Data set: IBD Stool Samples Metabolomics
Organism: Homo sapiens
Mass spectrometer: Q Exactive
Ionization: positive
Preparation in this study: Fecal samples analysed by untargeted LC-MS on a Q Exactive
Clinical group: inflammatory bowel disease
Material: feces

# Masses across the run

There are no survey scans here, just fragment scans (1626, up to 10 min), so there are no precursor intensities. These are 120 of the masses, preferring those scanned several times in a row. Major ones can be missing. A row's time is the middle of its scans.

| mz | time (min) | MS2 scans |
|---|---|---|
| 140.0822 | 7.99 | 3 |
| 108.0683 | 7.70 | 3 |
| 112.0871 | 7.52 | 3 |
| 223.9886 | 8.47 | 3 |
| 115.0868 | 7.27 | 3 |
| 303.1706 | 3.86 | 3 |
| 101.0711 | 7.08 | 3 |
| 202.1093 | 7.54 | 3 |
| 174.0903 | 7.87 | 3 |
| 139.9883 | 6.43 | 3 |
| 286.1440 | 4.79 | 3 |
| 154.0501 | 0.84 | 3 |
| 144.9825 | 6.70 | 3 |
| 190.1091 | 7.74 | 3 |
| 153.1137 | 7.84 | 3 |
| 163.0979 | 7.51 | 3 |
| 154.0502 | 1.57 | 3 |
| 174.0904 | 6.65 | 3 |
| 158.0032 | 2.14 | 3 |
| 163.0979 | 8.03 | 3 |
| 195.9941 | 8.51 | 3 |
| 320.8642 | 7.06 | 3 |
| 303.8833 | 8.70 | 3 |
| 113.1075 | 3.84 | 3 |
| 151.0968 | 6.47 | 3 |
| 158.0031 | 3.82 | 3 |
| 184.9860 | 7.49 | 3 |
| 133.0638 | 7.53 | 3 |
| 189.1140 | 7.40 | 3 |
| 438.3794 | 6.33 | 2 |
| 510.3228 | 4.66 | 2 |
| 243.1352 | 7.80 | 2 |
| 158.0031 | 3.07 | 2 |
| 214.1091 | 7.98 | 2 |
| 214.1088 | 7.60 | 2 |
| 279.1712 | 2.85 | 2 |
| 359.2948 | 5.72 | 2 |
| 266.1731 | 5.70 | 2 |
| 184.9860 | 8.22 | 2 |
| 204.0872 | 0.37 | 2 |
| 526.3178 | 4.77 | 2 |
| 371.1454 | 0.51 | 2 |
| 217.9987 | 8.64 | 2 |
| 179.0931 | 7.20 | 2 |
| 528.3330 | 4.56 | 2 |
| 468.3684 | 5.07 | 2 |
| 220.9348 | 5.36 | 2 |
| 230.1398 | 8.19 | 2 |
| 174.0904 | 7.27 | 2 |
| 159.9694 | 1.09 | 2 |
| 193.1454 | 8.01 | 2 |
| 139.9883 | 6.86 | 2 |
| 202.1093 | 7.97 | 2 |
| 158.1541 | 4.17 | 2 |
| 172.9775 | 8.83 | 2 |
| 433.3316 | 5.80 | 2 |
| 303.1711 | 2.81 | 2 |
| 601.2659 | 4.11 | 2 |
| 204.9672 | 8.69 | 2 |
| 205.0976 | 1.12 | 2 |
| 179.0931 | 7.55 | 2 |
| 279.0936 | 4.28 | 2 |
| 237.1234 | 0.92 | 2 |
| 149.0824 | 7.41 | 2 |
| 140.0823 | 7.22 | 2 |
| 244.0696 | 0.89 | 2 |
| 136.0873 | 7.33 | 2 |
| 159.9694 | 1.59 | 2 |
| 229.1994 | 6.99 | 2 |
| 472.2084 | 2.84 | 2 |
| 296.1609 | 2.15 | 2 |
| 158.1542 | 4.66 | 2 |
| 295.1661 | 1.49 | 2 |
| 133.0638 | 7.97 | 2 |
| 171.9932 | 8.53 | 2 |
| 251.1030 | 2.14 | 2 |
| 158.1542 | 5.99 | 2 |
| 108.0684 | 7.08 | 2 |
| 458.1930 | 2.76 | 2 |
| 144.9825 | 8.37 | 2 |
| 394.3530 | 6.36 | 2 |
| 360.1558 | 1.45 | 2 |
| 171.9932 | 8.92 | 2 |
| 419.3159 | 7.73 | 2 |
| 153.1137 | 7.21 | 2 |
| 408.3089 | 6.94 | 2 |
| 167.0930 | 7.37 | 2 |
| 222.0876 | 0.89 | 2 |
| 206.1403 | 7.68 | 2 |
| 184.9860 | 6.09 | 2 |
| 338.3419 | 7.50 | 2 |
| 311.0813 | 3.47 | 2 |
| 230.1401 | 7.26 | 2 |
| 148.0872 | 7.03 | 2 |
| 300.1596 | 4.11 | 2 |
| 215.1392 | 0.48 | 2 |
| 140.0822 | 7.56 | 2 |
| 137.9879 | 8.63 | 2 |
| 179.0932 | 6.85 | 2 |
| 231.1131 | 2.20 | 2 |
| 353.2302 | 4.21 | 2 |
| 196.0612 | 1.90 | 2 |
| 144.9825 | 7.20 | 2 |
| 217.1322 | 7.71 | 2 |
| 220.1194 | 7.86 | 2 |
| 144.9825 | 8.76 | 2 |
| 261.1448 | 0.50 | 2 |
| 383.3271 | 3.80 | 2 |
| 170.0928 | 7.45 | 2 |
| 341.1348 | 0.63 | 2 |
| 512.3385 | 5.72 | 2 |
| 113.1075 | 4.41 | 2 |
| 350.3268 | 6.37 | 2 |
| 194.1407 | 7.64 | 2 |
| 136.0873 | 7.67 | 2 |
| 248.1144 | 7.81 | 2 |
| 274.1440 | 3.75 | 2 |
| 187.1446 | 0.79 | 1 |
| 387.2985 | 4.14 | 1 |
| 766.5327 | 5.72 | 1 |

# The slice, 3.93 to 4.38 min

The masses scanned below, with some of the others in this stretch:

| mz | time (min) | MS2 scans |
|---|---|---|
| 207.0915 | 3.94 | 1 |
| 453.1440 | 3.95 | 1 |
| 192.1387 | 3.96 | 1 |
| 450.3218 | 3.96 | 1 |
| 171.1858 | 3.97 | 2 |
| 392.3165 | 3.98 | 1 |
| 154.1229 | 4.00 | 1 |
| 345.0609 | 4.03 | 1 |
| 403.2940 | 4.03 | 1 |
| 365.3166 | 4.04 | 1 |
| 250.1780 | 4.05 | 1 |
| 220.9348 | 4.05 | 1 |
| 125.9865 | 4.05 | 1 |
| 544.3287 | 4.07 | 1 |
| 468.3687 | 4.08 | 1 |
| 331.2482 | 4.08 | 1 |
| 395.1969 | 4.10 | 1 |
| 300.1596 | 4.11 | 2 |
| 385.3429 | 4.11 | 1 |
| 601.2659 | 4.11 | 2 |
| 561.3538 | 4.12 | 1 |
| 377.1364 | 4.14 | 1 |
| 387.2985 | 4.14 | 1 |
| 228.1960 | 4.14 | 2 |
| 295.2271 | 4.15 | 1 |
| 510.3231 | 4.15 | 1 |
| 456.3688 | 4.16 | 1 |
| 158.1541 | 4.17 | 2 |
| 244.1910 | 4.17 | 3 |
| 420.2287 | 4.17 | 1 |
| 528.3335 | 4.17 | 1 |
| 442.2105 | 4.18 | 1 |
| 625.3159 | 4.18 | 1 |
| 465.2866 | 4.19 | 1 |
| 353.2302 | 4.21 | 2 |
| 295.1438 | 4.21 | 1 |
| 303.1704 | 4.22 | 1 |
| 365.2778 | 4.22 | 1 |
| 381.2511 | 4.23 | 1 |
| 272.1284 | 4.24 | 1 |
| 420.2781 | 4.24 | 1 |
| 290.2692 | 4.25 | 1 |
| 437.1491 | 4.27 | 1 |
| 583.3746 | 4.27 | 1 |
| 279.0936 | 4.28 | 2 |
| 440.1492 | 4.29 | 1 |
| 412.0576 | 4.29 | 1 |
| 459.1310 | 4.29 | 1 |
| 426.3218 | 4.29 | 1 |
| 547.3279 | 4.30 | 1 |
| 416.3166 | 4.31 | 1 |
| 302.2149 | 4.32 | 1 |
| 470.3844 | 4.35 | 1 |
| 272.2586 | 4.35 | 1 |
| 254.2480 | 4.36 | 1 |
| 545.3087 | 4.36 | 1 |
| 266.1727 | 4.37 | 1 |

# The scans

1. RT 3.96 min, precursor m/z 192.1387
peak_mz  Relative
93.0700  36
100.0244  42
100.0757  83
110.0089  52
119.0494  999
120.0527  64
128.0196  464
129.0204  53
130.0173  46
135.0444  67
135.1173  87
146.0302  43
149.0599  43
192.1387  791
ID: Composition C12H18NO+; not identified further. (p = 1.00). Class: Benzene and substituted derivatives.
Annotated peaks:
  100.0757 = C5H10NO+ (loss of C7H8)
  119.0494 = C8H7O+ (loss of C4H11N)
  135.1173 = C10H15+ (loss of C2H3NO)
  192.1387 = C12H18NO+ (precursor)

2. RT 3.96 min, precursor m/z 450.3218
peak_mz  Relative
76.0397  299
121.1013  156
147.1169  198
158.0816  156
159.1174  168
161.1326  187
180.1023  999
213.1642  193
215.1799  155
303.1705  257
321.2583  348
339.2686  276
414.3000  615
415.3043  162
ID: Ion C26H44NO5+, likely [M+H]+ of C26H43NO5; structure open. (p = 0.99). Class: Steroids and steroid derivatives.
Chance of each structure for C26H43NO5 [M+H]+:
  glycodeoxycholic acid, CC(CCC(=O)NCC(=O)O)C1CCC2C3CCC4CC(O)CCC4(C)C3CC(O)C12C, p=28%
  Glycoursodeoxycholic acid, CC(CCC(=O)NCC(=O)O)C1CCC2C3C(O)CC4CC(O)CCC4(C)C3CCC12C, p=10%
  Glycohyodeoxycholic acid, CC(CCC(=O)NCC(=O)O)C1CCC2C3CC(O)C4CC(O)CCC4(C)C3CCC12C, p=5%
  not listed, p=57%
Annotated peaks:
  76.0397 = C2H6NO2+
  121.1013 = C9H13+
  147.1169 = C11H15+
  158.0816 = C7H12NO3+
  159.1174 = C12H15+
  161.1326 = C12H17+
  180.1023 = C10H14NO2+
  213.1642 = C16H21+
  215.1799 = C16H23+
  321.2583 = C24H33+
  339.2686 = C24H35O+
  414.3000 = C26H40NO3+ (loss of 2 H2O)

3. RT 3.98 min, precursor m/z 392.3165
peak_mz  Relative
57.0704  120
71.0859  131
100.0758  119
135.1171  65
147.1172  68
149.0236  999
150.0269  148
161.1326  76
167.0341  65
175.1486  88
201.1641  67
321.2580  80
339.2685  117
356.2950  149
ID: Ion C24H42NO3+, likely [M+H]+ of C24H41NO3; structure open. (p = 0.74).
Chance of each structure for C24H41NO3 [M+H]+:
  CC(CCC(N)=O)C1CCC2C3CCC4CC(O)CCC4(C)C3CC(O)C12C, p=7%
  CC(CCC(N)=O)C1CCC2C3CC(O)C4CC(O)CCC4(C)C3CCC12C (in silico), p=6%
  not listed, p=87%
Annotated peaks:
  57.0704 = C4H9+
  71.0859 = C5H11+
  100.0758 = C5H10NO+
  135.1171 = C10H15+
  147.1172 = C11H15+
  149.0236 = C8H5O3+
  161.1326 = C12H17+
  175.1486 = C13H19+
  201.1641 = C15H21+
  321.2580 = C24H33+
  339.2685 = C24H35O+ (loss of 2 H2O + NH3)
  356.2950 = C24H38NO+ (loss of 2 H2O)

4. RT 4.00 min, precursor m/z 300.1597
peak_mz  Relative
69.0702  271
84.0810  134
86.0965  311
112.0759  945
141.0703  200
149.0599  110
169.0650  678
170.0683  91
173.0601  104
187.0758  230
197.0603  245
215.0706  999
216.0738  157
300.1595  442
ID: [M+H]+ of C18H21NO3; best candidate, uncertain: O=C(C=CC=CC=Cc1ccc(O)c(O)c1)N1CCCCC1. (p = 0.56).
Chance of each structure for C18H21NO3 [M+H]+:
  O=C(C=CC=CC=Cc1ccc(O)c(O)c1)N1CCCCC1, p=56%
  not listed, p=44%
Annotated peaks:
  69.0702 = C5H9+
  84.0810 = C5H10N+
  86.0965 = C5H12N+
  112.0759 = C6H10NO+
  141.0703 = C11H9+
  149.0599 = C9H9O2+
  169.0650 = C12H9O+
  173.0601 = C11H9O2+
  187.0758 = C12H11O2+
  197.0603 = C13H9O2+
  215.0706 = C13H11O3+ (loss of C5H11N)
  300.1595 = C18H22NO3+ (precursor)

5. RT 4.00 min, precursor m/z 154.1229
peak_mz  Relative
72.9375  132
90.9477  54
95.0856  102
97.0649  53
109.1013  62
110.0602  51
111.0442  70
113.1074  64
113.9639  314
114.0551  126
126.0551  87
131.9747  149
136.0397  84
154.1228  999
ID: Tentative composition C9H16NO+. A better scan would help confirm this.

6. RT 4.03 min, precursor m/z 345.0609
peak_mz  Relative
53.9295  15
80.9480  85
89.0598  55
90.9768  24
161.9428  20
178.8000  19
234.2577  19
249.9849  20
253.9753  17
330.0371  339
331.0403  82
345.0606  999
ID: Ion C17H13O8+, likely [M+H]+ of C17H12O8; structure open. A better scan would help confirm this. (p = 0.89).
Annotated peaks:
  330.0371 = C16H10O8+•
  345.0606 = C17H13O8+ (precursor)

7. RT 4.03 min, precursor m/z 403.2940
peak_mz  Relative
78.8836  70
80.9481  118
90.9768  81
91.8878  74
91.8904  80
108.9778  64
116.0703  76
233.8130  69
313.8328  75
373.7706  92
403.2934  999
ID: Composition C22H40N2NaO3+; not identified further. This ion alone may not settle the call.

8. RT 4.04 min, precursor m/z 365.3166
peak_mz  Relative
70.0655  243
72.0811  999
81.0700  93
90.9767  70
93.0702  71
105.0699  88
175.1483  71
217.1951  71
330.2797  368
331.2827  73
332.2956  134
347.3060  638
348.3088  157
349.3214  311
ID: A weak lead: FA 18:3;O amide of putrescine, C22H40N2O2, [M+H]+. (p = 0.76).
Annotated peaks:
  70.0655 = C4H8N+
  72.0811 = C4H10N+
  81.0700 = C6H9+
  93.0702 = C7H9+
  105.0699 = C8H9+
  175.1483 = C13H19+
  217.1951 = C16H25+
  330.2797 = C22H36NO+ (loss of H2O + NH3)
  347.3060 = C22H39N2O+ (loss of H2O)

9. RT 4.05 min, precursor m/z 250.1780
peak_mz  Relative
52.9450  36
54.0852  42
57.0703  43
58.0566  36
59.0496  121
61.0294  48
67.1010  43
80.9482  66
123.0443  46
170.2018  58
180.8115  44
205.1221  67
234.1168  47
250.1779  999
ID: Composition C13H25NNaO2+; not identified further. This ion alone may not settle the call.

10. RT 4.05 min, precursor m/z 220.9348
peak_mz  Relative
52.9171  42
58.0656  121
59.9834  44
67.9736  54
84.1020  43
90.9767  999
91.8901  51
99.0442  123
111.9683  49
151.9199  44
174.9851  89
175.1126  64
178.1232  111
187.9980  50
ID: Likely inorganic or metal-containing ion. (p = 0.80)

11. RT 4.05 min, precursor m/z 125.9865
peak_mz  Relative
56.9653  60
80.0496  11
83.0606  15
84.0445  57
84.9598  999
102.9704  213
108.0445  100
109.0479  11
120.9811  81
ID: Probably not a sample metabolite as such: calcium adduct ion, CaC3H4NO2+. (p = 0.65)

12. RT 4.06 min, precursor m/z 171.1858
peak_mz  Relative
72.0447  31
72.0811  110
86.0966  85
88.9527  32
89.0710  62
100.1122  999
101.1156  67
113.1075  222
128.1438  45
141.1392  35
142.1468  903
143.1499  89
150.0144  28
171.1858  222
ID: Ion C10H23N2+, likely [M+H]+ of C10H22N2; structure open. (p = 0.88).
Chance of each structure for C10H22N2 [M+H]+:
  N,N,N',N'-tetraethylethene-1,2-diamine, CCN(C=CN(CC)CC)CC, p=17%
  not listed, p=83%
Annotated peaks:
  72.0811 = C4H10N+ (loss of C6H13N)
  86.0966 = C5H12N+ (loss of C5H11N)
  100.1122 = C6H14N+ (loss of C4H9N)
  113.1075 = C6H13N2+ (loss of C4H10)
  128.1438 = C8H18N+ (loss of C2H5N)
  171.1858 = C10H23N2+ (precursor)

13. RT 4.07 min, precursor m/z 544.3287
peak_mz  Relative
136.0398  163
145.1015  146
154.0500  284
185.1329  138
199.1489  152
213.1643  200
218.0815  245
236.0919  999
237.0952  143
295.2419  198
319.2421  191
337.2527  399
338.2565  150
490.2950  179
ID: Ion C31H46NO7+, likely [M+H]+ of C31H45NO7; structure open. (p = 0.90). Class: Steroids and steroid derivatives.
Chance of each structure for C31H45NO7 [M+H]+:
  CC(CCC(=O)Nc1ccc(O)c(C(=O)O)c1)C1CCC2C3C(O)CC4CC(O)CCC4(C)C3CC(O)C12C (in silico), p=17%
  not listed, p=83%
Annotated peaks:
  136.0398 = C7H6NO2+
  145.1015 = C11H13+
  154.0500 = C7H8NO3+
  185.1329 = C14H17+
  199.1489 = C15H19+
  213.1643 = C16H21+
  218.0815 = C12H12NO3+
  236.0919 = C12H14NO4+
  295.2419 = C22H31+
  319.2421 = C24H31+
  337.2527 = C24H33O+
  490.2950 = C31H40NO4+ (loss of 3 H2O)

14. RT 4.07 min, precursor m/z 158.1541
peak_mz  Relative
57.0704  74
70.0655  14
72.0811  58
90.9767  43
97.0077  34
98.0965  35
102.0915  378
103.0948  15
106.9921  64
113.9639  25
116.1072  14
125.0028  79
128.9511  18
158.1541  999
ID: Composition C9H20NO+; not identified further. (p = 1.00).
Annotated peaks:
  57.0704 = C4H9+
  72.0811 = C4H10N+ (loss of C5H10O)
  98.0965 = C6H12N+ (loss of C3H8O)
  102.0915 = C5H12NO+ (loss of C4H8)
  158.1541 = C9H20NO+ (precursor)

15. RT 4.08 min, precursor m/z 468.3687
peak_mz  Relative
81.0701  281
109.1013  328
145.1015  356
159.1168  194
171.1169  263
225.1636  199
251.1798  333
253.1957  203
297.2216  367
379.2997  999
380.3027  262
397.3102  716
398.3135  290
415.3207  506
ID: Ion C27H50NO5+, likely [M+NH4]+ of C27H46O5; structure open. (p = 0.95).
Annotated peaks:
  81.0701 = C6H9+
  109.1013 = C8H13+
  145.1015 = C11H13+
  159.1168 = C12H15+
  171.1169 = C13H15+
  225.1636 = C17H21+
  251.1798 = C19H23+
  253.1957 = C19H25+
  379.2997 = C27H39O+
  397.3102 = C27H41O2+
  415.3207 = C27H43O3+ (loss of 2 H2O + NH3)

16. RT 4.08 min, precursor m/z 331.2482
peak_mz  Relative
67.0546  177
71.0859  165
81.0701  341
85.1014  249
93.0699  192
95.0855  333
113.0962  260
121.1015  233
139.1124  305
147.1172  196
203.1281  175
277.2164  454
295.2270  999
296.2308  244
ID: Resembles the [M+H]+ spectrum of FA 18:1;O2 (m/z 315.2530); the precursor differs by +O. (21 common, 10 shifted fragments) That gives C18H34O5 ([M+H]+). The scaffold is a hypothesis.
Annotated peaks:
  67.0546 = C5H7+
  71.0859 = C5H11+
  81.0701 = C6H9+
  85.1014 = C6H13+
  93.0699 = C7H9+
  95.0855 = C7H11+
  113.0962 = C7H13O+
  121.1015 = C9H13+
  139.1124 = C9H15O+
  147.1172 = C11H15+
  203.1281 = C10H19O4+
  277.2164 = C18H29O2+ (loss of 3 H2O)
  295.2270 = C18H31O3+ (loss of 2 H2O)

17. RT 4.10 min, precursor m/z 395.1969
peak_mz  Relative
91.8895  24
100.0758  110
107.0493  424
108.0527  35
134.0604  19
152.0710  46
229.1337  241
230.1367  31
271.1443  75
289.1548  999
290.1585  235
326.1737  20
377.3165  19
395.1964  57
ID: Ion C23H27N2O4+, likely [M+H]+ of C23H26N2O4; structure open. (p = 0.98).
Annotated peaks:
  100.0758 = C5H10NO+
  107.0493 = C7H7O+
  152.0710 = C8H10NO2+
  229.1337 = C14H17N2O+
  271.1443 = C16H19N2O2+
  289.1548 = C16H21N2O3+
  395.1964 = C23H27N2O4+ (precursor)

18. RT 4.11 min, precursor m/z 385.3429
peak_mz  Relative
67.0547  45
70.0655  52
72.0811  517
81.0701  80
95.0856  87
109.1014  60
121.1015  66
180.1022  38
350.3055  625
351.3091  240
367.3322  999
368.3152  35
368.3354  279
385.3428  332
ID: Ion C22H45N2O3+, likely [M+H]+ of C22H44N2O3; structure open. (p = 0.97).
Annotated peaks:
  67.0547 = C5H7+
  70.0655 = C4H8N+
  72.0811 = C4H10N+
  81.0701 = C6H9+
  95.0856 = C7H11+
  109.1014 = C8H13+
  121.1015 = C9H13+
  350.3055 = C22H40NO2+ (loss of H2O + NH3)
  367.3322 = C22H43N2O2+ (loss of H2O)
  385.3428 = C22H45N2O3+ (precursor)

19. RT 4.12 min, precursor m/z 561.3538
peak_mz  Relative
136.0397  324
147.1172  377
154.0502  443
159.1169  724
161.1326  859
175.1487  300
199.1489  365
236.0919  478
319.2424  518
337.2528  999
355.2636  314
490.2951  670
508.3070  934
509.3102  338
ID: Appears at about the same time as scan 13, and together they fit one molecule, C31H45NO7, as [M+H]+ there and [M+NH4]+ here. That would make the ion C31H49N2O7+.
Chance of each structure for C31H45NO7 [M+NH4]+:
  CC(CCC(=O)Nc1ccc(O)c(C(=O)O)c1)C1CCC2C3C(O)CC4CC(O)CCC4(C)C3CC(O)C12C (in silico), p=15%
  not listed, p=85%
Annotated peaks:
  136.0397 = C7H6NO2+
  147.1172 = C11H15+
  154.0502 = C7H8NO3+
  159.1169 = C12H15+
  161.1326 = C12H17+
  175.1487 = C13H19+
  199.1489 = C15H19+
  236.0919 = C12H14NO4+
  319.2424 = C24H31+
  337.2528 = C24H33O+
  355.2636 = C24H35O2+
  490.2951 = C31H40NO4+
  508.3070 = C31H42NO5+ (loss of 2 H2O + NH3)

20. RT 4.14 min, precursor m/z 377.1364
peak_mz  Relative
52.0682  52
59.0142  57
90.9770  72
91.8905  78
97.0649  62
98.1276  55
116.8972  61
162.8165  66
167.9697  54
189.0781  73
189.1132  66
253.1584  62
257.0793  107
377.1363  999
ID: Ion C21H22NaO5+, likely [M+Na]+ of C21H22O5; structure open.

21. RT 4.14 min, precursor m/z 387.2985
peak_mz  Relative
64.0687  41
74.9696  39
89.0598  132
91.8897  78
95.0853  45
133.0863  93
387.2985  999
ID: A weak lead: FA 18:3;O amide of putrescine, C22H40N2O2, [M+Na]+. This ion alone may not settle the call. (p = 0.76).
Annotated peaks:
  95.0853 = C7H11+
  387.2985 = C22H40N2NaO2+ (precursor)

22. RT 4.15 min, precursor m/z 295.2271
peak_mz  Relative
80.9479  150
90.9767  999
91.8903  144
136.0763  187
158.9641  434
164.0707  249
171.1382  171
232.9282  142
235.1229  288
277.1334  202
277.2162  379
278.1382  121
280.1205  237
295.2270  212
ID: Tentative composition C18H31O3+.

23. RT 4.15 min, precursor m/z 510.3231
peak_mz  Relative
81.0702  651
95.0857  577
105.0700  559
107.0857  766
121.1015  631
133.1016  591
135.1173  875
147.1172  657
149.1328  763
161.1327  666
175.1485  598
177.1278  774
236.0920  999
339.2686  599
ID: Tentative composition C31H44NO5+. (p = 0.70).
Annotated peaks:
  81.0702 = C6H9+
  95.0857 = C7H11+
  105.0700 = C8H9+
  107.0857 = C8H11+
  121.1015 = C9H13+
  133.1016 = C10H13+
  135.1173 = C10H15+
  147.1172 = C11H15+
  149.1328 = C11H17+
  161.1327 = C12H17+
  175.1485 = C13H19+
  177.1278 = C12H17O+
  236.0920 = C12H14NO4+
  339.2686 = C24H35O+

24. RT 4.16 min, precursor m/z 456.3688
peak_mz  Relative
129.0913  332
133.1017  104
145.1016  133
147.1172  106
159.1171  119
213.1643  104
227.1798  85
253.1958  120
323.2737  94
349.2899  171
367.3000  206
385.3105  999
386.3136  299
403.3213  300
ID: [M+NH4]+ of C26H46O5; a weak lead is CC(O)C(O)CCC(C)C1CCC2C3C(O)CC4CC(O)CCC4(C)C3CC(O)C12C or something close to it. (p = 0.52).
Chance of each structure for C26H46O5 [M+NH4]+:
  CC(O)C(O)CCC(C)C1CCC2C3C(O)CC4CC(O)CCC4(C)C3CC(O)C12C, p=22%
  CC(CCC(O)CCO)C1CCC2C3C(O)CC4CC(O)CCC4(C)C3CC(O)C12C, p=13%
  not listed, p=65%
Annotated peaks:
  129.0913 = C7H13O2+
  133.1017 = C10H13+
  145.1016 = C11H13+
  147.1172 = C11H15+
  159.1171 = C12H15+
  213.1643 = C16H21+
  227.1798 = C17H23+
  323.2737 = C24H35+
  367.3000 = C26H39O+
  385.3105 = C26H41O2+
  403.3213 = C26H43O3+ (loss of 2 H2O + NH3)

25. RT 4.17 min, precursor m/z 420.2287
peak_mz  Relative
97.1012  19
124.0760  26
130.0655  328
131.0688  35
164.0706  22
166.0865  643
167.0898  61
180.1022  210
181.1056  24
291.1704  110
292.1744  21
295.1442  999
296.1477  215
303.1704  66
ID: Tentative composition C25H30N3O3+. (p = 0.61).
Annotated peaks:
  130.0655 = C9H8N+
  166.0865 = C9H12NO2+
  180.1022 = C10H14NO2+
  291.1704 = C16H23N2O3+
  295.1442 = C18H19N2O2+
  303.1704 = C17H23N2O3+

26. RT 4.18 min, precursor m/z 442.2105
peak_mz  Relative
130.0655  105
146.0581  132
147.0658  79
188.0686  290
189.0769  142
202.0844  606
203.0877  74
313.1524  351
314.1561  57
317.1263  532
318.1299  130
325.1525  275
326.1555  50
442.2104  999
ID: Ion C25H29N3NaO3+, likely [M+Na]+ of C25H29N3O3; structure open. (p = 0.78).
Annotated peaks:
  130.0655 = C9H8N+
  146.0581 = C7H9NNaO+
  188.0686 = C9H11NNaO2+
  189.0769 = C9H12NNaO2+•
  202.0844 = C10H13NNaO2+
  313.1524 = C16H22N2NaO3+
  317.1263 = C18H18N2NaO2+
  325.1525 = C17H22N2NaO3+
  442.2104 = C25H29N3NaO3+ (precursor)

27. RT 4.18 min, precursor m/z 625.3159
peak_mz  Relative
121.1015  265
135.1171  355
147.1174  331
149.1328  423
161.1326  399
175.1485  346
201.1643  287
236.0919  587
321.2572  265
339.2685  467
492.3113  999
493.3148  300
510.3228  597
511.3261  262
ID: Ion C31H49N2O9S+, likely [M+NH4]+ of C31H45NO9S; structure open. (p = 0.91). Class: Steroids and steroid derivatives.
Chance of each structure for C31H45NO9S [M+NH4]+:
  CC(CCC(=O)Nc1ccc(O)c(C(=O)O)c1)C1CCC2C3C(O)CC4CC(OS(=O)(=O)O)CCC4(C)C3CCC12C (in silico), p=12%
  CC(CCC(=O)Nc1ccc(O)c(C(=O)O)c1)C1CCC2C3C(OS(=O)(=O)O)CC4CC(O)CCC4(C)C3CCC12C (in silico), p=3%
  not listed, p=85%
Annotated peaks:
  121.1015 = C9H13+
  135.1171 = C10H15+
  147.1174 = C11H15+
  149.1328 = C11H17+
  161.1326 = C12H17+
  175.1485 = C13H19+
  201.1643 = C15H21+
  236.0919 = C12H14NO4+
  321.2572 = C16H37N2O2S+
  339.2685 = C24H35O+

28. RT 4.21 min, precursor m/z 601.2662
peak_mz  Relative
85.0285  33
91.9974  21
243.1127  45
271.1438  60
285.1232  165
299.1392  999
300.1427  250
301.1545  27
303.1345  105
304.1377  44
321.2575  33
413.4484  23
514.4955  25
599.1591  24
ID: Composition C33H37N4O7+; not identified further. (p = 0.95).
Annotated peaks:
  243.1127 = C14H15N2O2+
  271.1438 = C16H19N2O2+
  285.1232 = C16H17N2O3+
  299.1392 = C17H19N2O3+
  303.1345 = C16H19N2O4+

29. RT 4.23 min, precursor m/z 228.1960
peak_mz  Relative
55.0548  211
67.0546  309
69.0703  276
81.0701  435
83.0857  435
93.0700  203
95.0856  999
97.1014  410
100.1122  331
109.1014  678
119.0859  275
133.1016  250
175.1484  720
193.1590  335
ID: Composition C13H26NO2+; not identified further. (p = 1.00). Class: Fatty Acyls.
Annotated peaks:
  55.0548 = C4H7+
  67.0546 = C5H7+
  69.0703 = C5H9+
  81.0701 = C6H9+
  83.0857 = C6H11+
  93.0700 = C7H9+
  95.0856 = C7H11+
  97.1014 = C7H13+
  100.1122 = C6H14N+
  109.1014 = C8H13+
  119.0859 = C9H11+
  133.1016 = C10H13+
  175.1484 = C13H19+ (loss of 2 H2O + NH3)
  193.1590 = C13H21O+ (loss of H2O + NH3)

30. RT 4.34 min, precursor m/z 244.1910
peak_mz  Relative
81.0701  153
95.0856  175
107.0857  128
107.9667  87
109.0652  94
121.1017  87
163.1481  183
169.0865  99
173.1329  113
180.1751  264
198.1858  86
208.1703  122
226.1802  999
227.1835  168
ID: Ion C13H26NO3+, likely [M+H]+ of C13H25NO3; structure open. (p = 0.93).
Chance of each structure for C13H25NO3 [M+H]+:
  13-amino-13-oxotridecanoic acid, NC(=O)CCCCCCCCCCCC(=O)O (in silico), p=21%
  not listed, p=79%
Annotated peaks:
  81.0701 = C6H9+
  95.0856 = C7H11+
  107.0857 = C8H11+
  109.0652 = C7H9O+
  121.1017 = C9H13+
  163.1481 = C12H19+
  173.1329 = C13H17+
  180.1751 = C12H22N+ (loss of CH2O2 + H2O)
  198.1858 = C12H24NO+ (loss of CH2O2)
  208.1703 = C13H22NO+ (loss of 2 H2O)
  226.1802 = C13H24NO2+ (loss of H2O)

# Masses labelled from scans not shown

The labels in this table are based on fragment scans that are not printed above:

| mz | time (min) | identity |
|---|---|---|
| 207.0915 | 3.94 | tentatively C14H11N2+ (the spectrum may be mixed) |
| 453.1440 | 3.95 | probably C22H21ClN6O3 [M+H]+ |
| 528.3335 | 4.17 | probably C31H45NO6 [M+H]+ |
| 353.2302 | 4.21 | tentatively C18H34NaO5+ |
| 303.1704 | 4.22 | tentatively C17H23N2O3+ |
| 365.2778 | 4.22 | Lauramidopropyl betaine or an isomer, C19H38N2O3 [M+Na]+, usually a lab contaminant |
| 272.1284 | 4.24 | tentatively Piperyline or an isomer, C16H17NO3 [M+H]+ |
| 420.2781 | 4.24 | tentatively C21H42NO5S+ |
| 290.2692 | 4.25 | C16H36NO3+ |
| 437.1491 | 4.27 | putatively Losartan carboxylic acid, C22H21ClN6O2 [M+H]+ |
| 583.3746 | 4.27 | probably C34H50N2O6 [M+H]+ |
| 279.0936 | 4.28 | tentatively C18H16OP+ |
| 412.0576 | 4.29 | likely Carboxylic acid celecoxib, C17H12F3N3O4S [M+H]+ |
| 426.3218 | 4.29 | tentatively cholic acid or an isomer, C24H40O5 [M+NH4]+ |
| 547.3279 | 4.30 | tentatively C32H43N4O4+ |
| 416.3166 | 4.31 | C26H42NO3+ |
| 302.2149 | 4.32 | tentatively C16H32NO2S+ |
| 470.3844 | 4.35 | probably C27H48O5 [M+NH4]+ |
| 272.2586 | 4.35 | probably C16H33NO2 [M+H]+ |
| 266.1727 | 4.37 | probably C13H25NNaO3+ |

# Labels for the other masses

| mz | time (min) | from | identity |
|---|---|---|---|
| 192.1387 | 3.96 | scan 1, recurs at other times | C12H18NO+ (perhaps background, or a peak's tail) |
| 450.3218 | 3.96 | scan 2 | probably C26H43NO5 [M+H]+ |
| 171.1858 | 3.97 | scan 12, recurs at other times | probably C10H22N2 [M+H]+ (perhaps background, or a peak's tail) |
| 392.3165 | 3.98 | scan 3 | probably C24H41NO3 [M+H]+ |
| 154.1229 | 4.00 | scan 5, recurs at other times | tentatively C9H16NO+ (perhaps background, or a peak's tail) |
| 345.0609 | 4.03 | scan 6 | probably C17H12O8 [M+H]+ |
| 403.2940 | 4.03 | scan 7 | probably C22H40N2NaO3+ |
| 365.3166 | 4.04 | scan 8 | tentatively FA 18:3;O amide of putrescine, C22H40N2O2 [M+H]+ |
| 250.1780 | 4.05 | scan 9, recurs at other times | probably C13H25NNaO2+ (perhaps background, or a peak's tail) |
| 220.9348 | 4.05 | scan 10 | probably an inorganic or metal-containing ion |
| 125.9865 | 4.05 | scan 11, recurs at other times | probably a calcium adduct ion (perhaps background, or a peak's tail) |
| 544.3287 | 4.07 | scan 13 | probably C31H45NO7 [M+H]+ |
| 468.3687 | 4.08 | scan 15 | probably C27H46O5 [M+NH4]+ |
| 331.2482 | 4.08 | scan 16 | probably C18H34O5 [M+H]+ |
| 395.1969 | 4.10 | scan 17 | probably C23H26N2O4 [M+H]+ |
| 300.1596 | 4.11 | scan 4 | tentatively O=C(C=CC=CC=Cc1ccc(O)c(O)c1)N1CCCCC1, C18H21NO3 [M+H]+ |
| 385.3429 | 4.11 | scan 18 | probably C22H44N2O3 [M+H]+ |
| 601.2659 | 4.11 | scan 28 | C33H37N4O7+ |
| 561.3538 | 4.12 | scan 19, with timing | probably [M+NH4]+ of the molecule that gives 544.3287 (C31H45NO7) |
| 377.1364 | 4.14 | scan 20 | probably C21H22O5 [M+Na]+ |
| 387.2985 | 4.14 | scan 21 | tentatively FA 18:3;O amide of putrescine, C22H40N2O2 [M+Na]+ |
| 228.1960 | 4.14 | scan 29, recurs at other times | C13H26NO2+ (perhaps background, or a peak's tail) |
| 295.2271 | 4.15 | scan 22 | tentatively C18H31O3+ |
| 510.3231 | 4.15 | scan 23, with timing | probably [M+H-H2O]+ of the molecule that gives 528.3335 (C31H45NO6) |
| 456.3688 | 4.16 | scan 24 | tentatively CC(O)C(O)CCC(C)C1CCC2C3C(O)CC4CC(O)CCC4(C)C3CC(O)C12C or an isomer, C26H46O5 [M+NH4]+ |
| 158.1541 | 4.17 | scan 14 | C9H20NO+ |
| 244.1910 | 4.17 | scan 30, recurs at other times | probably C13H25NO3 [M+H]+ (perhaps background, or a peak's tail) |
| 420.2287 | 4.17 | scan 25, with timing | probably [M+H]+ of the molecule that gives 442.2105 (C25H29N3O3) |
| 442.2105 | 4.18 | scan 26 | probably C25H29N3O3 [M+Na]+ |
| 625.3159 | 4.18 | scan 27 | probably C31H45NO9S [M+NH4]+ |
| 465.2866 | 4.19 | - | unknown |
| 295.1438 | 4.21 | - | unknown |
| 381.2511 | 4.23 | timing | probably [M+K]+ of the molecule that gives 365.2778 (Lauramidopropyl betaine or an isomer), usually a lab contaminant |
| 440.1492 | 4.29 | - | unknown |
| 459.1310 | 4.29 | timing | probably [M+Na]+ of the molecule that gives 437.1491 (putatively Losartan carboxylic acid) |
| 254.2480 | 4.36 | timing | probably [M+H-H2O]+ of the molecule that gives 272.2586 (C16H33NO2) |
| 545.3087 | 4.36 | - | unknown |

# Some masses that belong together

- At 4.07 min, 2 masses probably come from one molecule, C31H45NO7: 544.3287 [M+H]+ and 561.3538 [M+NH4]+.
- At 4.17 min, 2 masses probably come from one molecule, C31H45NO6: 528.3335 [M+H]+ and 510.3231 [M+H-H2O]+.
- At 4.18 min, 2 masses probably come from one molecule, C25H29N3O3: 442.2105 [M+Na]+ and 420.2287 [M+H]+.
- At 4.22 min, 2 masses probably come from one molecule, Lauramidopropyl betaine or an isomer (C19H38N2O3), usually a lab contaminant: 365.2778 [M+Na]+ and 381.2511 [M+K]+.
- At 4.27 min, 2 masses probably come from one molecule, putatively Losartan carboxylic acid (C22H21ClN6O2): 437.1491 [M+H]+ and 459.1310 [M+Na]+.
- At 4.35 min, 2 masses probably come from one molecule, C16H33NO2: 272.2586 [M+H]+ and 254.2480 [M+H-H2O]+.